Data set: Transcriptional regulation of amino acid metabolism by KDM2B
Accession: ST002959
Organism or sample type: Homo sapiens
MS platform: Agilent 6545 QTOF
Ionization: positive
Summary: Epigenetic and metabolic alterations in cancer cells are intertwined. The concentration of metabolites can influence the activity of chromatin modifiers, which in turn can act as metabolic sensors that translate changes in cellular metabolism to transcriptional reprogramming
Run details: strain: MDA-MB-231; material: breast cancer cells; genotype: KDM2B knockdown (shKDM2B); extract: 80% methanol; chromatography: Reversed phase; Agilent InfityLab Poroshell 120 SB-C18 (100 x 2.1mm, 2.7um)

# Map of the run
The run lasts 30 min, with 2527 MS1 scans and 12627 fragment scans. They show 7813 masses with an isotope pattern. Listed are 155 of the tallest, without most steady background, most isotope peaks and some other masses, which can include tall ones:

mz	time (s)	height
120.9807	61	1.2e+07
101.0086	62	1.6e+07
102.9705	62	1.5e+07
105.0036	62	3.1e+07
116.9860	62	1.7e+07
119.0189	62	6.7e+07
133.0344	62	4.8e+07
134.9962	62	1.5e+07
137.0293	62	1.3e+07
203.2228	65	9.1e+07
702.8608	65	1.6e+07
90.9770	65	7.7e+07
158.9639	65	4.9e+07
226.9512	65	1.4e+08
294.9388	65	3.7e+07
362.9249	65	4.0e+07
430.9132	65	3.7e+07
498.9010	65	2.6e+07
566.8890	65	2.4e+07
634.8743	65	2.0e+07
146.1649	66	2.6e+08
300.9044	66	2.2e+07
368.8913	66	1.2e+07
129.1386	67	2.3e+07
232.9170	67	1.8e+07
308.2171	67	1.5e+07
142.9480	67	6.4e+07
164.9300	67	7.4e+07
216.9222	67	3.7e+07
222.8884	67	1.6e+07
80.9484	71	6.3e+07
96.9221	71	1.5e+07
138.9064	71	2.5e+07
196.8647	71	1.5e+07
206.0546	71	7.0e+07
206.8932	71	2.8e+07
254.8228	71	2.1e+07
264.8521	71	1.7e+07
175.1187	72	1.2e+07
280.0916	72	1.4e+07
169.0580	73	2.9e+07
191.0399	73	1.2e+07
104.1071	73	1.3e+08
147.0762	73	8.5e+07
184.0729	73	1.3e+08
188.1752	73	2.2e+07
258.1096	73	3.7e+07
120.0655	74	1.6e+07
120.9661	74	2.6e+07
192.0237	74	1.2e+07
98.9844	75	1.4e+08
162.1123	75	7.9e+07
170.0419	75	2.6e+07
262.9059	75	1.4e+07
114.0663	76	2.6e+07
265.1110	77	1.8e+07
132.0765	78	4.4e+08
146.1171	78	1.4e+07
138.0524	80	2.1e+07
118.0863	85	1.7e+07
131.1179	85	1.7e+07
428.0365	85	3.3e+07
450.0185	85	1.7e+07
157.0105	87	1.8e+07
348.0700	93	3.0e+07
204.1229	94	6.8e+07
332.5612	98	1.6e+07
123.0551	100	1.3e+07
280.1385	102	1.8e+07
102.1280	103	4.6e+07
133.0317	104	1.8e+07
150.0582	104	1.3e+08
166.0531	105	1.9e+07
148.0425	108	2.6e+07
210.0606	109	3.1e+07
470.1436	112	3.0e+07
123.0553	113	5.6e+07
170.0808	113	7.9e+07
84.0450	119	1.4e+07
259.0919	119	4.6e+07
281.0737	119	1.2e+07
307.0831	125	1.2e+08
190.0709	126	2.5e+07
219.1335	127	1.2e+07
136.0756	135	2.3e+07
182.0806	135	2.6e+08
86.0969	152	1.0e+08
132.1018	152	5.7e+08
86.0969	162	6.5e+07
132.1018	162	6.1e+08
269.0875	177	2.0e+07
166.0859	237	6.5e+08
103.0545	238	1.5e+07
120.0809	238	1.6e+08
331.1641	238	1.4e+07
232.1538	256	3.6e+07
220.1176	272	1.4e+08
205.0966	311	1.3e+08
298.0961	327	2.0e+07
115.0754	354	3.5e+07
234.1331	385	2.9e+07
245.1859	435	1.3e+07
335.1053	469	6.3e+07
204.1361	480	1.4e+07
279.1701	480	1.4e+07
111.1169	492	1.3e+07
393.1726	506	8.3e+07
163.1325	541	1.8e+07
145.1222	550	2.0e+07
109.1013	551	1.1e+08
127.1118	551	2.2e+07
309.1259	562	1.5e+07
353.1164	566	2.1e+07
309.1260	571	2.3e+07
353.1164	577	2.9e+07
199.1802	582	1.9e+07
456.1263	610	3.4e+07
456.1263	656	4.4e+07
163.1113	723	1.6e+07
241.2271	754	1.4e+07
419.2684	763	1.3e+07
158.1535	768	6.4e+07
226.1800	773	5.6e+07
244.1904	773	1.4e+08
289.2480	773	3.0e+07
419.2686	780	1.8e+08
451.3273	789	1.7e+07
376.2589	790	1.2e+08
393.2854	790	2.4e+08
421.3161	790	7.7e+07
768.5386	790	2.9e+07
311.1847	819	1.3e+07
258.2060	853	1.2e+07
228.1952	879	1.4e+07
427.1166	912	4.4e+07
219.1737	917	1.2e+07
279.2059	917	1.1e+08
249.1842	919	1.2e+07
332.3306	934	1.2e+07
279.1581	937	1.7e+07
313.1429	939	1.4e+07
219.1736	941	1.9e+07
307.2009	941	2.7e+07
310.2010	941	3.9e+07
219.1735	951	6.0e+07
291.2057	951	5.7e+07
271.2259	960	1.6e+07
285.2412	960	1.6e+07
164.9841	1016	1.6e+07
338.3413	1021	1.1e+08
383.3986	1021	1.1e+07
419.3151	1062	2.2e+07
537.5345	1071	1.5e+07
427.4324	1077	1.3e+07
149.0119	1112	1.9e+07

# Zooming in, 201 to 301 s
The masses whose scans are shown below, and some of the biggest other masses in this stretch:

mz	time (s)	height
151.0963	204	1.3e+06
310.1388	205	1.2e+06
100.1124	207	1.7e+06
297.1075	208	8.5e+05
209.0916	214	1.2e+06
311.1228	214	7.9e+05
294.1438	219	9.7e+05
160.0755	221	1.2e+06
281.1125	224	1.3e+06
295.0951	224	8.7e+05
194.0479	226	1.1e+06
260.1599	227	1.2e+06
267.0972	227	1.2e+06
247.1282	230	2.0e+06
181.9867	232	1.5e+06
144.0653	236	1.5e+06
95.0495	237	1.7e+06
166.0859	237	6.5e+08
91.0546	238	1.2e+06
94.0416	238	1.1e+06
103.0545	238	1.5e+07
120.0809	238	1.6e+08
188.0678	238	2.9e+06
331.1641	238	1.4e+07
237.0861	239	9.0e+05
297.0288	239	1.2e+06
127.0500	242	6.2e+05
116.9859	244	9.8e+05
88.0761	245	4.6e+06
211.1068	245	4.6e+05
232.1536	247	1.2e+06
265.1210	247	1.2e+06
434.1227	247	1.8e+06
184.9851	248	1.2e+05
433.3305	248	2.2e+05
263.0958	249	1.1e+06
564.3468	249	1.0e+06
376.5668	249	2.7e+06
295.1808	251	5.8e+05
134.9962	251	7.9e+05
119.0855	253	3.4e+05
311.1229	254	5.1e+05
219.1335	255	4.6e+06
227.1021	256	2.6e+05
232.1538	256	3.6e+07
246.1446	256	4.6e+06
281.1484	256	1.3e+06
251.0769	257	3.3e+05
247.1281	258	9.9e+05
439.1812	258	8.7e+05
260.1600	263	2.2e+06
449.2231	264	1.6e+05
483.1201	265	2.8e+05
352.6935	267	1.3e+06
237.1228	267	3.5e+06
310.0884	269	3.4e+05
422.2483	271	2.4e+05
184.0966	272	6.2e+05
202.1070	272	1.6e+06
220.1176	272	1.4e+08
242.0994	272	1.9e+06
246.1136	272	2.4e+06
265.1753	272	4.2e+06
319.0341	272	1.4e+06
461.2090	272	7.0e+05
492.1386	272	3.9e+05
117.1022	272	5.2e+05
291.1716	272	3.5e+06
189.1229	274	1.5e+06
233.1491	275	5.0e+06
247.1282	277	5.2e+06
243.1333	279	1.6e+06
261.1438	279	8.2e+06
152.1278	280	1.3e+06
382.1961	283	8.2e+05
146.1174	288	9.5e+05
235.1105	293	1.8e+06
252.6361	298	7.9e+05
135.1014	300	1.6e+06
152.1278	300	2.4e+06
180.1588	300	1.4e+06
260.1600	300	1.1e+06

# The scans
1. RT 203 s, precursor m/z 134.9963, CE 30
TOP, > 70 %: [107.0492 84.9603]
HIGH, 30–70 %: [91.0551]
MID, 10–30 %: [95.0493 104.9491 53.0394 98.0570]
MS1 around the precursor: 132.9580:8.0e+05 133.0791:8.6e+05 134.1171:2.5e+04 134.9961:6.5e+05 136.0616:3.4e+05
Formula: undetermined. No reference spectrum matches.

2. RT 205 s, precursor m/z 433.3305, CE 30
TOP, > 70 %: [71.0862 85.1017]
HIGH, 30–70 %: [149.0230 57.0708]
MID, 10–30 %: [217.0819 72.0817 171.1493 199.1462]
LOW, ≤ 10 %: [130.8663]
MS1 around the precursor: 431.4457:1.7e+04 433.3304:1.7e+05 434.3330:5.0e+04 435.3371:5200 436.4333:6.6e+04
Likely formula C27H44O4 ([M+H]+, ion C27H45O4+). Estimated probability 0.91. Likely class: Benzene and substituted derivatives.
Peak formulas, by exact mass:
- m/z 57.0708 C4H9+
- m/z 71.0862 C5H11+
- m/z 85.1017 C6H13+
- m/z 149.0230 C8H5O3+
Structure candidates for C27H44O4 [M+H]+, most likely first:
- CC(C)CCCCCCCOC(=O)c1ccccc1C(=O)OCCCCCCC(C)C 0.14
- 2-O-decyl 1-O-nonyl benzene-1,2-dicarboxylate, CCCCCCCCCCOC(=O)c1ccccc1C(=O)OCCCCCCCCC 0.09
- something else 0.77

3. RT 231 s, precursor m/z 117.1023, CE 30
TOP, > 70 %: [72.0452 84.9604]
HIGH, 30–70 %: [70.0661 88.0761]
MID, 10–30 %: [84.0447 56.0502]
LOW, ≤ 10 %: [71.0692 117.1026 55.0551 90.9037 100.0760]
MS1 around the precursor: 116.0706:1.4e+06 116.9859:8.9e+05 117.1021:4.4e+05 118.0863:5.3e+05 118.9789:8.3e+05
Likely formula C5H12N2O ([M+H]+, ion C5H13N2O+). Estimated probability 0.90. The spectrum may be mixed.
Peak formulas, by exact mass:
- m/z 55.0551 C4H7+ (CH6N2O lost)
- m/z 56.0502 C3H6N+ (C2H7NO lost)
- m/z 70.0661 C4H8N+ (CH5NO lost)
- m/z 72.0452 C3H6NO+ (C2H7N lost)
- m/z 88.0761 C4H10NO+ (CH3N lost)
- m/z 100.0760 C5H10NO+ (NH3 lost)
- m/z 117.1026 precursor
Structure candidates for C5H12N2O [M+H]+, most likely first:
- Tetramethylurea, CN(C)C(=O)N(C)C 0.39
- something else 0.61

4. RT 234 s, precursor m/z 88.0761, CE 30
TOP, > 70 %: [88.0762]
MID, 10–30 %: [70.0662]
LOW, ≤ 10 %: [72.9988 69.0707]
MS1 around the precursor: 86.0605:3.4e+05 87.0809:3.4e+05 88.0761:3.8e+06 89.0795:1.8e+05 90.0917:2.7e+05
Losses from the precursor: H2O to 70.0662. Formula: undetermined. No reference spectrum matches.

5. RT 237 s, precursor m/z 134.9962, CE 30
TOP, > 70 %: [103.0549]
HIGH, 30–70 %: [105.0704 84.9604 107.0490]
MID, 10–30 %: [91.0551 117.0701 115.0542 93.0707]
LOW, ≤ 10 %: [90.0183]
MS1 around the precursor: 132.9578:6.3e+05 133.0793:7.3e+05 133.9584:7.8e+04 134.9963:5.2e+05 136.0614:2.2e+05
Formula: undetermined. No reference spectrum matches.

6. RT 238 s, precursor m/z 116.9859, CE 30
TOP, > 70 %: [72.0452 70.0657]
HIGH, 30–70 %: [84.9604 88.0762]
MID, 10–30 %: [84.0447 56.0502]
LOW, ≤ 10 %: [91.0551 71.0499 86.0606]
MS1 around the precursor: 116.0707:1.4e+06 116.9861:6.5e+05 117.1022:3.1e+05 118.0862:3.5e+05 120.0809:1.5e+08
Losses from the precursor: CH4O to 84.9604. Formula: undetermined. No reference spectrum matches.

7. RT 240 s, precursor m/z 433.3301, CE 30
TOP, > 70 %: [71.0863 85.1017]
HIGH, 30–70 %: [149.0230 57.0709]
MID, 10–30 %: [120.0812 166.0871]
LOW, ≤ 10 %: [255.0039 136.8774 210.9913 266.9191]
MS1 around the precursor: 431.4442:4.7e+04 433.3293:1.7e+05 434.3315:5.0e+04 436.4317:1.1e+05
Fragments with one fitting formula: 166.0871 C9H12NO2+, 120.0812 C8H10N+, 85.1017 C6H13+, 71.0863 C5H11+. Formula: undetermined. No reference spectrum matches.

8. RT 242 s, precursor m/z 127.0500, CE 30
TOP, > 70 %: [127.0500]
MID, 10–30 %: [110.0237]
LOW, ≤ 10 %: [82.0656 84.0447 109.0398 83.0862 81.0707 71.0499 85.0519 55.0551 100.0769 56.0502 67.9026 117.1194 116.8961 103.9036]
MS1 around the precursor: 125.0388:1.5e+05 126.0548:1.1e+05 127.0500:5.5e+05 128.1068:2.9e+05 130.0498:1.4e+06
Likely formula C5H6N2O2 ([M+H]+, ion C5H7N2O2+). Estimated probability 0.98. Likely class: Diazines.
Peak formulas, by exact mass:
- m/z 55.0551 C4H7+ (CN2O2 lost)
- m/z 56.0502 C3H6N+ (C2HNO2 lost)
- m/z 71.0499 C4H7O+ (CN2O lost)
- m/z 84.0447 C4H6NO+ (HNCO lost)
- m/z 109.0398 C5H5N2O+ (H2O lost)
- m/z 110.0237 C5H4NO2+ (NH3 lost)
- m/z 127.0500 precursor
Structure candidates for C5H6N2O2 [M+H]+, most likely first:
- Thymine, Cc1cnc(O)nc1O 0.38
- 6-methyl-1H-pyrimidine-2,4-dione, Cc1cc(=O)[nH]c(=O)[nH]1 0.04
- 6-hydroxy-5-methyl-1H-pyrazin-2-one, Cc1ncc(=O)[nH]c1O 0.03
- something else 0.55

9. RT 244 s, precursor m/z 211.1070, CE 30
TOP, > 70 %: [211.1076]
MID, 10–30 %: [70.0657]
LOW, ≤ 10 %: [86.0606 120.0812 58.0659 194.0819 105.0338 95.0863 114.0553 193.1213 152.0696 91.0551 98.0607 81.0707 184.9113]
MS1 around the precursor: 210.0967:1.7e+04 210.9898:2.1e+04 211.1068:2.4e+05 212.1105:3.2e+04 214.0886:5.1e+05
Likely formula C10H14N2O3 ([M+H]+, ion C10H15N2O3+). Estimated probability 0.89. Likely class: Carboxylic acids and derivatives.
Peak formulas, by exact mass:
- m/z 58.0659 C3H8N+
- m/z 70.0657 C4H8N+
- m/z 81.0707 C6H9+
- m/z 86.0606 C4H8NO+
- m/z 91.0551 C7H7+
- m/z 95.0863 C7H11+
- m/z 98.0607 C5H8NO+
- m/z 105.0338 C7H5O+
- m/z 114.0553 C5H8NO2+ (C5H7NO lost)
- m/z 120.0812 C8H10N+ (C2H5NO3 lost)
- m/z 194.0819 C10H12NO3+ (NH3 lost)
- m/z 211.1076 precursor
Structure candidates for C10H14N2O3 [M+H]+, most likely first:
- Cyclic-Pro-hyp, O=C1C2CC(O)CN2C(=O)C2CCCN12 0.34
- something else 0.66

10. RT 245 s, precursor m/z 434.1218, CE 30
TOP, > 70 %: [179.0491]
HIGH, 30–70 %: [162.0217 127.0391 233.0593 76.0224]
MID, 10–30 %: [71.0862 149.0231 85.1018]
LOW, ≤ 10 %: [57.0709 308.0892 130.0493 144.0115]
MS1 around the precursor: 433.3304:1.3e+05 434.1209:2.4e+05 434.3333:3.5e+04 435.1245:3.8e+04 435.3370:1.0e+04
Likely formula C16H23N3O9S ([M+H]+, ion C16H24N3O9S+). Estimated probability 0.97.
Peak formulas, by exact mass:
- m/z 57.0709 C4H9+
- m/z 71.0862 C5H11+
- m/z 76.0224 C2H6NS+
- m/z 85.1018 C6H13+
- m/z 127.0391 C6H7O3+
- m/z 130.0493 C5H8NO3+
- m/z 144.0115 C5H6NO2S+
- m/z 149.0231 C8H5O3+
- m/z 233.0593 C8H13N2O4S+
- m/z 308.0892 C13H14N3O6+

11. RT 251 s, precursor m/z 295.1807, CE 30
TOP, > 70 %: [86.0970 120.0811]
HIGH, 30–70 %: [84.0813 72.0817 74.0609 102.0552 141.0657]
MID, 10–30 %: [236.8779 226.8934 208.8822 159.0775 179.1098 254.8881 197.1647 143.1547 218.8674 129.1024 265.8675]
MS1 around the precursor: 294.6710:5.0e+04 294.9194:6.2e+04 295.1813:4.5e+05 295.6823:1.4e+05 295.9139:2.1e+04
Fragments with one fitting formula: 143.1547 C8H19N2+, 129.1024 C6H13N2O+, 120.0811 C8H10N+, 102.0552 C4H8NO2+, 86.0970 C5H12N+, 84.0813 C5H10N+, 74.0609 C3H8NO+, 72.0817 C4H10N+. Commonly read as 120.0811 (phenylalanine immonium), 86.0970 (leucine or isoleucine immonium), 84.0813 (lysine or pipecolate immonium), though other structures fit. Tentative formulas, best first: C19H23N2O+, score 0.09. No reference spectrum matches.

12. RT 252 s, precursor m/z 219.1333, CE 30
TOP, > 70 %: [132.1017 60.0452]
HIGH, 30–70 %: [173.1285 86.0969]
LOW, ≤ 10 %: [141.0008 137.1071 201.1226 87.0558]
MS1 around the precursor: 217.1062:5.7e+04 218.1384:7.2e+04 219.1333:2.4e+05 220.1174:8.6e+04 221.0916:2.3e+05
Serylleucine, C9H18N2O4, [M+H]+, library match (level 2). SMILES C(O)C(N)C(=O)NC(CC(C)C)C(=O)O Stereochemistry is not determined.
Peak formulas, by exact mass:
- m/z 60.0452 C2H6NO+
- m/z 86.0969 C5H12N+
- m/z 87.0558 C3H7N2O+
- m/z 132.1017 C6H14NO2+ (C3H5NO2 lost)
- m/z 173.1285 C8H17N2O2+ (CH2O2 lost)

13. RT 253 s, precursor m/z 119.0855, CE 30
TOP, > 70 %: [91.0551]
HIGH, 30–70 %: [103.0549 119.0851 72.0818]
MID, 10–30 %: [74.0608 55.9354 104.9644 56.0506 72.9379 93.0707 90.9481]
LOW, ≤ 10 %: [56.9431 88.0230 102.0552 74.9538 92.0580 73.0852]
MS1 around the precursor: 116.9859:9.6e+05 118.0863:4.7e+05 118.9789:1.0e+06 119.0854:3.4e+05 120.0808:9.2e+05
Tentative composition C9H11+. This scan alone may not settle the call. Estimated probability 0.75. The spectrum may be mixed.
Peak formulas, by exact mass:
- m/z 91.0551 C7H7+ (C2H4 lost)
- m/z 93.0707 C7H9+ (C2H2 lost)
- m/z 103.0549 C8H7+ (CH4 lost)
- m/z 119.0851 precursor

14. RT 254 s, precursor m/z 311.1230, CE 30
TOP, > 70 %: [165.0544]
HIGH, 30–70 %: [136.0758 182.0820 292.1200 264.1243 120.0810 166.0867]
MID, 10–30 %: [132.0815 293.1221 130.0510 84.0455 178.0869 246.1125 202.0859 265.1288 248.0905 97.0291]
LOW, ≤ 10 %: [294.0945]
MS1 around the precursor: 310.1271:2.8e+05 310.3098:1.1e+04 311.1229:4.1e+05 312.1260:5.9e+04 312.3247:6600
[M+H]+ of C14H18N2O6: Glutamyltyrosine, NC(CCC(=O)NC(Cc1ccc(O)cc1)C(=O)O)C(=O)O, or an isomer much like it. Estimated probability 0.91. Likely class: Carboxylic acids and derivatives.
Peak formulas, by exact mass:
- m/z 84.0455 C4H6NO+
- m/z 97.0291 C5H5O2+
- m/z 120.0810 C8H10N+
- m/z 130.0510 C5H8NO3+
- m/z 132.0815 C9H10N+
- m/z 136.0758 C8H10NO+
- m/z 165.0544 C9H9O3+
- m/z 166.0867 C9H12NO2+
- m/z 178.0869 C10H12NO2+
- m/z 182.0820 C9H12NO3+
Structure candidates for C14H18N2O6 [M+H]+, most likely first:
- Glutamyltyrosine, NC(CCC(=O)NC(Cc1ccc(O)cc1)C(=O)O)C(=O)O 0.30
- NC(=O)CCC(NC(Cc1ccc(O)cc1)C(=O)O)C(=O)O 0.12
- something else 0.58

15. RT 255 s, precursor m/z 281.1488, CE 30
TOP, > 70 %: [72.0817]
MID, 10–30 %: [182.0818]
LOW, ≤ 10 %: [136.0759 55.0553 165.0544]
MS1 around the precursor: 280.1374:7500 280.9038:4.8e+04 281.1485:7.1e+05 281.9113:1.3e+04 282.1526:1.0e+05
C14H20N2O4, seen as [M+H]+. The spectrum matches Val-Tyr, CC(C)C(N)C(=O)NC(Cc1ccc(O)cc1)C(=O)O (MSI level 2). (Organic acids and derivatives > Carboxylic acids and derivatives).
Peak formulas, by exact mass:
- m/z 55.0553 C4H7+
- m/z 72.0817 C4H10N+ valine immonium
- m/z 136.0759 C8H10NO+ tyrosine immonium
- m/z 165.0544 C9H9O3+ (*C(Cc1ccc(O)cc1)C(=O)O)
- m/z 182.0818 C9H12NO3+ (*NC(Cc1ccc(O)cc1)C(=O)O)

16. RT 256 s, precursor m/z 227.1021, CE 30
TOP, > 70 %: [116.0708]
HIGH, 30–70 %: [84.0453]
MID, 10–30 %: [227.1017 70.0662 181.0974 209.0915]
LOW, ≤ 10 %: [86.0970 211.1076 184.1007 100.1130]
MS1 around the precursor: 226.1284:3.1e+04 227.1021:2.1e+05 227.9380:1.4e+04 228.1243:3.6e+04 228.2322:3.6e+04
Formula C10H14N2O4, ion [M+H]+. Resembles PyroGlu-Pro (O=C1CCC(C(=O)N2CCCC2C(=O)O)N1) but not peak for peak; possibly an isomer.
Peak formulas, by exact mass:
- m/z 70.0662 C4H8N+
- m/z 84.0453 C4H6NO+
- m/z 86.0970 C5H12N+
- m/z 116.0708 C5H10NO2+
- m/z 181.0974 C9H13N2O2+ (CH2O2 lost)
- m/z 227.1017 precursor

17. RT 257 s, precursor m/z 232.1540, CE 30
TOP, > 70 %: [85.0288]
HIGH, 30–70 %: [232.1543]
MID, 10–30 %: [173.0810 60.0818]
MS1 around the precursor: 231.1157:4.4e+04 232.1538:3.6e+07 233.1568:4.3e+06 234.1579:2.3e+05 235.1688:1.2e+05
C11H22NO4, seen as [M]+: CAR 4:0. Class: acylcarnitine.
Peak formulas, by exact mass:
- m/z 60.0818 C3H10N+
- m/z 85.0288 C4H5O2+
- m/z 173.0810 C8H13O4+ (C3H9N lost)
- m/z 232.1543 precursor

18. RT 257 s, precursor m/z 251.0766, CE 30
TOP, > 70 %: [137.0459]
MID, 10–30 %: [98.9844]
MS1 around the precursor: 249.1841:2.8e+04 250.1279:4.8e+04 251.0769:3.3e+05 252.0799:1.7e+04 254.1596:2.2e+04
Composition C10H11N4O4+; not identified further. Estimated probability 0.98.
Peak formulas, by exact mass:
- m/z 137.0459 C5H5N4O+

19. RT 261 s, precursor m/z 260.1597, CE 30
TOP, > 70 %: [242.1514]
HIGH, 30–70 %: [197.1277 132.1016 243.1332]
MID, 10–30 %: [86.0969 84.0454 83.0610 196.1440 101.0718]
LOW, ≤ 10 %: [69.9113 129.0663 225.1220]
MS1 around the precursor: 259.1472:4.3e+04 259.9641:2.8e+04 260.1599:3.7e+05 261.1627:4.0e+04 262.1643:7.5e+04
Likely formula C11H21N3O4 ([M+H]+, ion C11H22N3O4+). Estimated probability 0.98. Likely class: Carboxylic acids and derivatives.
Peak formulas, by exact mass:
- m/z 83.0610 C4H7N2+
- m/z 84.0454 C4H6NO+
- m/z 86.0969 C5H12N+
- m/z 101.0718 C4H9N2O+
- m/z 129.0663 C5H9N2O2+
- m/z 132.1016 C6H14NO2+
- m/z 242.1514 C11H20N3O3+ (H2O lost)
Structure candidates for C11H21N3O4 [M+H]+, most likely first:
- Gln-Ile, CCC(C)C(NC(=O)C(N)CCC(N)=O)C(=O)O 0.10
- Gln-Leu, CC(C)CC(NC(=O)C(N)CCC(N)=O)C(=O)O 0.06
- something else 0.84

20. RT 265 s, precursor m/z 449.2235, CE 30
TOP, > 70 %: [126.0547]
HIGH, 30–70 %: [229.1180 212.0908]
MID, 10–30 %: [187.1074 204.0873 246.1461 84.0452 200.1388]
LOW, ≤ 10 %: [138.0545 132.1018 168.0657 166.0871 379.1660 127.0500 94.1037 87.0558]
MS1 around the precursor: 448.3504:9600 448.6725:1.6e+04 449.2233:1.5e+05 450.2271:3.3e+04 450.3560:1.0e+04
Likely formula C18H32N4O9 ([M+H]+, ion C18H33N4O9+). Estimated probability 0.99.
Peak formulas, by exact mass:
- m/z 84.0452 C4H6NO+
- m/z 87.0558 C3H7N2O+
- m/z 126.0547 C6H8NO2+
- m/z 127.0500 C5H7N2O2+
- m/z 132.1018 C6H14NO2+
- m/z 166.0871 C9H12NO2+
- m/z 168.0657 C8H10NO3+
- m/z 187.1074 C8H15N2O3+
- m/z 204.0873 C8H14NO5+
- m/z 246.1461 C10H20N3O4+
Structure candidates for C18H32N4O9 [M+H]+, most likely first:
- CC(=O)NC1C(NC(=O)CC(N)C(=O)NC(CC(C)C)C(=O)O)OC(CO)C(O)C1O (in silico) 0.10
- CCC(C)C(NC(=O)C(N)CC(=O)NC1OC(CO)C(O)C(O)C1NC(C)=O)C(=O)O (in silico) 0.03
- something else 0.87

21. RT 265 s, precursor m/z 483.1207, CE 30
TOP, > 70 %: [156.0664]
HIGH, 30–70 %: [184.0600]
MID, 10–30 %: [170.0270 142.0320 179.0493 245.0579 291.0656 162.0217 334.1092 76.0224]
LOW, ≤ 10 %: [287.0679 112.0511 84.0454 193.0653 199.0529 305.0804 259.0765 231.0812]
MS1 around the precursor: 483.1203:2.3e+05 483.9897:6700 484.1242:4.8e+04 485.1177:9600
Likely formula C16H26N4O9S2 ([M+H]+, ion C16H27N4O9S2+). Estimated probability 0.98. Likely class: Carboxylic acids and derivatives.
Peak formulas, by exact mass:
- m/z 76.0224 C2H6NS+
- m/z 84.0454 C4H6NO+
- m/z 112.0511 C4H6N3O+
- m/z 142.0320 C6H8NOS+
- m/z 156.0664 C7H10NO3+
- m/z 170.0270 C7H8NO2S+
- m/z 184.0600 C6H8N4O3+•
- m/z 231.0812 C9H15N2O3S+
- m/z 259.0765 C10H15N2O4S+
- m/z 291.0656 C10H15N2O6S+
- m/z 305.0804 C11H17N2O6S+
Structure candidates for C16H26N4O9S2 [M+H]+, most likely first:
- CC(NC(CCC(=O)NC(CS)C(=O)NCC(=O)O)C(=O)O)C(=O)NC(CS)C(=O)O (in silico) 0.22
- something else 0.78

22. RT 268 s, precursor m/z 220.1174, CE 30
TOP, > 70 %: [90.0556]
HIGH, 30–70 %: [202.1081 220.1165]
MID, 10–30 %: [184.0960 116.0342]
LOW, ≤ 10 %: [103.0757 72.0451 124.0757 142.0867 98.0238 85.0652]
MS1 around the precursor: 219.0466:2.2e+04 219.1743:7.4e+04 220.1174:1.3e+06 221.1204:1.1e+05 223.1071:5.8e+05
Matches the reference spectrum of pantothenic acid. Formula C9H17NO5, ion [M+H]+, structure CC(C)(CO)C(O)C(=O)NCCC(=O)O. Regioisomers cannot be ruled out by MS2.
Peak formulas, by exact mass:
- m/z 72.0451 C3H6NO+
- m/z 85.0652 C5H9O+
- m/z 90.0556 C3H8NO2+
- m/z 98.0238 C4H4NO2+
- m/z 103.0757 C5H11O2+ (*C(O)C(C)(C)CO)
- m/z 116.0342 C4H6NO3+ (*C(=O)NCCC(=O)O)
- m/z 124.0757 C7H10NO+
- m/z 142.0867 C7H12NO2+ (C2H6O3 lost)
- m/z 202.1081 C9H16NO4+ (H2O lost)
- m/z 220.1165 precursor

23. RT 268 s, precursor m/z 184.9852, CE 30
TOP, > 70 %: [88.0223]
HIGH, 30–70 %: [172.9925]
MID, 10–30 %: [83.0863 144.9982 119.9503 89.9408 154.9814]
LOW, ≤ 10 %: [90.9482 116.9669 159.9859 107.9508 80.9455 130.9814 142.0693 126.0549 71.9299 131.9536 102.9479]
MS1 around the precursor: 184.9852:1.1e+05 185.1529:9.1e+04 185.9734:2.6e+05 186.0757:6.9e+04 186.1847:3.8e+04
Formula: undetermined. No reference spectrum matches.

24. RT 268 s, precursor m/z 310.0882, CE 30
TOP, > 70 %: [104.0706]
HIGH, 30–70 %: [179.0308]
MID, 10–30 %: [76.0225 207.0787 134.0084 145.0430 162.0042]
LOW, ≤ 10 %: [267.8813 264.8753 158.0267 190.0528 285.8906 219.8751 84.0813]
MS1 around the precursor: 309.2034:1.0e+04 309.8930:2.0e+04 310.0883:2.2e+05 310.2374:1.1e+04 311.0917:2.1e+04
Likely formula C10H19N3O4S2 ([M+H]+, ion C10H20N3O4S2+). Estimated probability 0.98. Likely class: Carboxylic acids and derivatives.
Peak formulas, by exact mass:
- m/z 76.0225 C2H6NS+
- m/z 84.0813 C5H10N+
- m/z 104.0706 C4H10NO2+
- m/z 145.0430 C5H9N2OS+
- m/z 158.0267 C6H8NO2S+
- m/z 162.0042 C5H8NOS2+
- m/z 179.0308 C5H11N2OS2+
Structure candidates for C10H19N3O4S2 [M+H]+, most likely first:
- COC(=O)C(C)NC(=O)C(CS)NC(=O)C(N)CS (in silico) 0.11
- something else 0.89

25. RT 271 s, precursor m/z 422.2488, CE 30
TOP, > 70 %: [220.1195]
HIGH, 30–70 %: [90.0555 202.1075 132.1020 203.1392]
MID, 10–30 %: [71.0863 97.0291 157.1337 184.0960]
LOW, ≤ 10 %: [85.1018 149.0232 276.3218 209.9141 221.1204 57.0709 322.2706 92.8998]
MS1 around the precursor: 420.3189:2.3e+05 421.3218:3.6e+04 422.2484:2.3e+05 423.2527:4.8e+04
Tentative formulas, best first: C18H36N3O8+, score 0.71. Top candidate: [M+H]+ of C18H35N3O8. Under C18H36N3O8+: fragment formulas: 322.2706 C15H36N3O4+, 220.1195 C9H18NO5+, 203.1392 C9H19N2O3+, 202.1075 C9H16NO4+, 157.1337 C8H17N2O+, 149.0232 C8H5O3+, 132.1020 C6H14NO2+, 97.0291 C5H5O2+, 90.0555 C3H8NO2+, 85.1018 C6H13+, 71.0863 C5H11+, 57.0709 C4H9+. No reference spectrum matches.

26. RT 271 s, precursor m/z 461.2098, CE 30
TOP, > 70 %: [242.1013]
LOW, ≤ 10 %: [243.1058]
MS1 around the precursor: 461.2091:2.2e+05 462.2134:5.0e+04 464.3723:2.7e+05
Elutes with scan 22, and the two masses fit one molecule, C9H17NO5, as [M+H]+ there and [2M+Na]+ here. So this ion is probably C18H34N2NaO10+.
Peak formulas, by exact mass:
- m/z 242.1013 C9H17NNaO5+

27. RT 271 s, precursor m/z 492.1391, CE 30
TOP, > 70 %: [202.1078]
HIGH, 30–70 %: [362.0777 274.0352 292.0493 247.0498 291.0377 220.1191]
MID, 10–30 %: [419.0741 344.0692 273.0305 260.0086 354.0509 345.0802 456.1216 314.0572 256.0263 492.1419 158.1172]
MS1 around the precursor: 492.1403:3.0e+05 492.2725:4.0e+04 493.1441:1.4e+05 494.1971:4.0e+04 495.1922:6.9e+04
Losses from the precursor: 2 H2O to 456.1216. Formula: undetermined. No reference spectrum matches.

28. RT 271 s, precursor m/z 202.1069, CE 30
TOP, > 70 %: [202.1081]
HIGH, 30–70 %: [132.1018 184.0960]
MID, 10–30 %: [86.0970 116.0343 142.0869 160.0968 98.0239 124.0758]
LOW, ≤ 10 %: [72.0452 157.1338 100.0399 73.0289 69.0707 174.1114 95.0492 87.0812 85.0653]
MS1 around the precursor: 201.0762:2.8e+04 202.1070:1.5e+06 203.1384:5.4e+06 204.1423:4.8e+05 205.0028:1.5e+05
Comes out with scan 22, and the two masses fit one molecule, C9H17NO5, as [M+H]+ there and [M+H-H2O]+ here. The ion is then C9H16NO4+.
Peak formulas, by exact mass:
- m/z 69.0707 C5H9+
- m/z 72.0452 C3H6NO+
- m/z 73.0289 C3H5O2+
- m/z 85.0653 C5H9O+
- m/z 86.0970 C5H12N+
- m/z 87.0812 C5H11O+
- m/z 95.0492 C6H7O+
- m/z 98.0239 C4H4NO2+
- m/z 100.0399 C4H6NO2+
- m/z 116.0343 C4H6NO3+ (C5H10O lost)
- m/z 124.0758 C7H10NO+ (C2H6O3 lost)
- m/z 132.1018 C6H14NO2+ (C3H2O2 lost)
- m/z 142.0869 C7H12NO2+ (C2H4O2 lost)
- m/z 160.0968 C7H14NO3+ (C2H2O lost)
- m/z 202.1081 precursor

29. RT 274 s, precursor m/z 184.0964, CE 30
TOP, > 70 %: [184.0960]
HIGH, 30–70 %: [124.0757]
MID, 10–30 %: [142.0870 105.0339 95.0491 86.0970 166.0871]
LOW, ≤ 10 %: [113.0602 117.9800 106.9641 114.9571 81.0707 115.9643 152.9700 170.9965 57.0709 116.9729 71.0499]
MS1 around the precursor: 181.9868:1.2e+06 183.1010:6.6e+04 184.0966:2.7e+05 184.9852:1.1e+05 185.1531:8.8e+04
Comes out with scan 22, and the two masses fit one molecule, C9H17NO5, as [M+H]+ there and [M+H-2H2O]+ here. That would make the ion C9H14NO3+.
Peak formulas, by exact mass:
- m/z 57.0709 C4H9+
- m/z 71.0499 C4H7O+
- m/z 81.0707 C6H9+
- m/z 86.0970 C5H12N+ (C4H2O3 lost)
- m/z 95.0491 C6H7O+ (C3H7NO2 lost)
- m/z 105.0339 C7H5O+
- m/z 113.0602 C6H9O2+ (C3H5NO lost)
- m/z 124.0757 C7H10NO+ (C2H4O2 lost)
- m/z 142.0870 C7H12NO2+ (C2H2O lost)
- m/z 166.0871 C9H12NO2+ (H2O lost)
- m/z 184.0960 precursor

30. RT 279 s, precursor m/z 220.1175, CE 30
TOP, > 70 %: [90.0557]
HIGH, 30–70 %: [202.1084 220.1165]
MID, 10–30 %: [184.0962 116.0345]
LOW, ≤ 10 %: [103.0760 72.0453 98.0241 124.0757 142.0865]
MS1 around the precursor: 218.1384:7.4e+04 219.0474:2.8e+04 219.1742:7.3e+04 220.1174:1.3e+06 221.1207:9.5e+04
pantothenic acid, C9H17NO5, [M+H]+, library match (level 2). SMILES CC(C)(CO)C(O)C(=O)NCCC(=O)O. Class: Organooxygen compounds.
Peak formulas, by exact mass:
- m/z 72.0453 C3H6NO+
- m/z 90.0557 C3H8NO2+
- m/z 98.0241 C4H4NO2+
- m/z 103.0760 C5H11O2+ (*C(O)C(C)(C)CO)
- m/z 116.0345 C4H6NO3+ (*C(=O)NCCC(=O)O)
- m/z 124.0757 C7H10NO+
- m/z 142.0865 C7H12NO2+ (C2H6O3 lost)
- m/z 202.1084 C9H16NO4+ (H2O lost)
- m/z 220.1165 precursor

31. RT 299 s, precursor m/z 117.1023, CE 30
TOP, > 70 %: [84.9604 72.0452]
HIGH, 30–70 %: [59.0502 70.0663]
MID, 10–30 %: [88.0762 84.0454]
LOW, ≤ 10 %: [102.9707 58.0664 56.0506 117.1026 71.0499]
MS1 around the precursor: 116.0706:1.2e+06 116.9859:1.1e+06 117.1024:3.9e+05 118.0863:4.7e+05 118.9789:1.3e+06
Likely formula C5H12N2O ([M+H]+, ion C5H13N2O+). This scan alone may not settle the call. Estimated probability 0.84. The spectrum may be mixed.
Peak formulas, by exact mass:
- m/z 56.0506 C3H6N+ (C2H7NO lost)
- m/z 59.0502 C3H7O+ (C2H6N2 lost)
- m/z 70.0663 C4H8N+ (CH5NO lost)
- m/z 71.0499 C4H7O+ (CH6N2 lost)
- m/z 72.0452 C3H6NO+ (C2H7N lost)
- m/z 88.0762 C4H10NO+ (CH3N lost)
- m/z 117.1026 precursor
Structure candidates for C5H12N2O [M+H]+, most likely first:
- Tetramethylurea, CN(C)C(=O)N(C)C 0.48
- 3-amino-N,N-dimethylpropanamide, CN(C)C(=O)CCN 0.03
- something else 0.49

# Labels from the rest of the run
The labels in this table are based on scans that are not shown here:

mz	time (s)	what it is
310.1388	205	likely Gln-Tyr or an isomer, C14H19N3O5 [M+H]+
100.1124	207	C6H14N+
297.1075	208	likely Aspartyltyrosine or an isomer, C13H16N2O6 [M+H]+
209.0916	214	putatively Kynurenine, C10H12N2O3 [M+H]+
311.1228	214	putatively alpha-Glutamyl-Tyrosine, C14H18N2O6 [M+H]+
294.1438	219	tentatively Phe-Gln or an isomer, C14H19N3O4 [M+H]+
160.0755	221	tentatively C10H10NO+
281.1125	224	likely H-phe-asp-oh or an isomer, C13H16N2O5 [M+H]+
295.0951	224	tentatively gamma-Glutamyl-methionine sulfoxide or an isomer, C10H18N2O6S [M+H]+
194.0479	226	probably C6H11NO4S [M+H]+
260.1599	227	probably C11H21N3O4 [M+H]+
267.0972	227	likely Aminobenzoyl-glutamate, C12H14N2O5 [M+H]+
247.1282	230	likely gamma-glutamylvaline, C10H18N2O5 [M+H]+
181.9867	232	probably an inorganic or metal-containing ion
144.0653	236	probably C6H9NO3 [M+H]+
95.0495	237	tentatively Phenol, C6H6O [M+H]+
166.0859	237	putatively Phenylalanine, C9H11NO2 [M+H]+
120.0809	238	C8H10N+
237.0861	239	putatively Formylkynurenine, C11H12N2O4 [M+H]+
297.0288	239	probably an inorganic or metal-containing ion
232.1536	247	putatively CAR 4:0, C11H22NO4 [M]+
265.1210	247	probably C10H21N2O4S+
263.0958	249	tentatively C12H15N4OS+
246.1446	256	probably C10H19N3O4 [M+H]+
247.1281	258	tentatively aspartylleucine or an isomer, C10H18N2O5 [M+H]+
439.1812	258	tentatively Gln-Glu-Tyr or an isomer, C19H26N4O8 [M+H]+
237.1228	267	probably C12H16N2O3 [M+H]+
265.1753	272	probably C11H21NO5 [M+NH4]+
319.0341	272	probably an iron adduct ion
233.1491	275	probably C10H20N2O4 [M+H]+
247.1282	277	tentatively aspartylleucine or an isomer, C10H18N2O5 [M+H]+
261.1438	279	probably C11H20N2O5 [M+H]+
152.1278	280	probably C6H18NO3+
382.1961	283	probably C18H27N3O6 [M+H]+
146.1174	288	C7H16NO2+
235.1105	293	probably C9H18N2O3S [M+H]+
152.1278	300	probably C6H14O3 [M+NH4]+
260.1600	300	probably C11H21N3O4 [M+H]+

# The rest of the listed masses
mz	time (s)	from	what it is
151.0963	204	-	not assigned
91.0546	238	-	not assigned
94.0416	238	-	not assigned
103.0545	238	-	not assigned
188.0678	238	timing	probably [M+Na]+ of the molecule that gives 166.0859 (putatively Phenylalanine)
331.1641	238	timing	probably [2M+H]+ of the molecule that gives 166.0859 (putatively Phenylalanine)
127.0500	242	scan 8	probably C5H6N2O2 [M+H]+
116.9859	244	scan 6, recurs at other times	not assigned (perhaps background, or a peak's tail)
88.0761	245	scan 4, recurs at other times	not assigned (perhaps background, or a peak's tail)
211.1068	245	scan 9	probably C10H14N2O3 [M+H]+
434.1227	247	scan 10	probably C16H23N3O9S [M+H]+
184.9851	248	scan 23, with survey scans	probably an isotope peak of 181.9867
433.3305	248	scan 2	probably C27H44O4 [M+H]+
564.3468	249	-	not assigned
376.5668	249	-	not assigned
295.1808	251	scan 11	not assigned
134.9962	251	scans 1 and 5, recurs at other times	not assigned (perhaps background, or a peak's tail)
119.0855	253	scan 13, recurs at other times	tentatively C9H11+ (the spectrum may be mixed) (perhaps background, or a peak's tail)
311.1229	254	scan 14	Glutamyltyrosine or an isomer, C14H18N2O6 [M+H]+
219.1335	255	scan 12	putatively Serylleucine or an isomer, C9H18N2O4 [M+H]+
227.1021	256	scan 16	tentatively PyroGlu-Pro or an isomer, C10H14N2O4 [M+H]+
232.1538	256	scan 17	putatively CAR 4:0, C11H22NO4 [M]+
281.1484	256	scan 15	putatively Val-Tyr, C14H20N2O4 [M+H]+
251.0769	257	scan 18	C10H11N4O4+
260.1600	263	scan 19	probably C11H21N3O4 [M+H]+
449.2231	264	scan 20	probably C18H32N4O9 [M+H]+
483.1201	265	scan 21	probably C16H26N4O9S2 [M+H]+
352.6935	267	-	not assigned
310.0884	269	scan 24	probably C10H19N3O4S2 [M+H]+
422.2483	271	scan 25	not assigned
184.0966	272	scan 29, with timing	probably [M+H-2H2O]+ of the molecule that gives 220.1176 (putatively pantothenic acid)
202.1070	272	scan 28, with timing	probably [M+H-H2O]+ of the molecule that gives 220.1176 (putatively pantothenic acid)
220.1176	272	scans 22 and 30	putatively pantothenic acid, C9H17NO5 [M+H]+
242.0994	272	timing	probably [M+Na]+ of the molecule that gives 220.1176 (putatively pantothenic acid)
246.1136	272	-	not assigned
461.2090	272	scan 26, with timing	probably [2M+Na]+ of the molecule that gives 220.1176 (putatively pantothenic acid)
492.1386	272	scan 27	not assigned
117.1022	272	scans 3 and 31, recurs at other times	probably C5H12N2O [M+H]+ (the spectrum may be mixed) (perhaps background, or a peak's tail)
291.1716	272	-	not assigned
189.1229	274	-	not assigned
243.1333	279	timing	probably [M+H-H2O]+ of the molecule that gives 261.1438 (C11H20N2O5)
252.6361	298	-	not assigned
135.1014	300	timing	probably [M+H]+ of the molecule that gives 152.1278 (C6H14O3)
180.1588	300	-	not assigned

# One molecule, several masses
- At 237 s, 3 masses probably come from one molecule, putatively Phenylalanine (C9H11NO2): 166.0859 [M+H]+, 188.0678 [M+Na]+ and 331.1641 [2M+H]+.
- At 272 s, 5 masses probably come from one molecule, putatively pantothenic acid (C9H17NO5): 220.1176 [M+H]+, 242.0994 [M+Na]+, 202.1070 [M+H-H2O]+, 184.0966 [M+H-2H2O]+ and 461.2090 [2M+Na]+.
- At 279 s, 2 masses probably come from one molecule, C11H20N2O5: 261.1438 [M+H]+ and 243.1333 [M+H-H2O]+.
- At 300 s, 2 masses probably come from one molecule, C6H14O3: 152.1278 [M+NH4]+ and 135.1014 [M+H]+.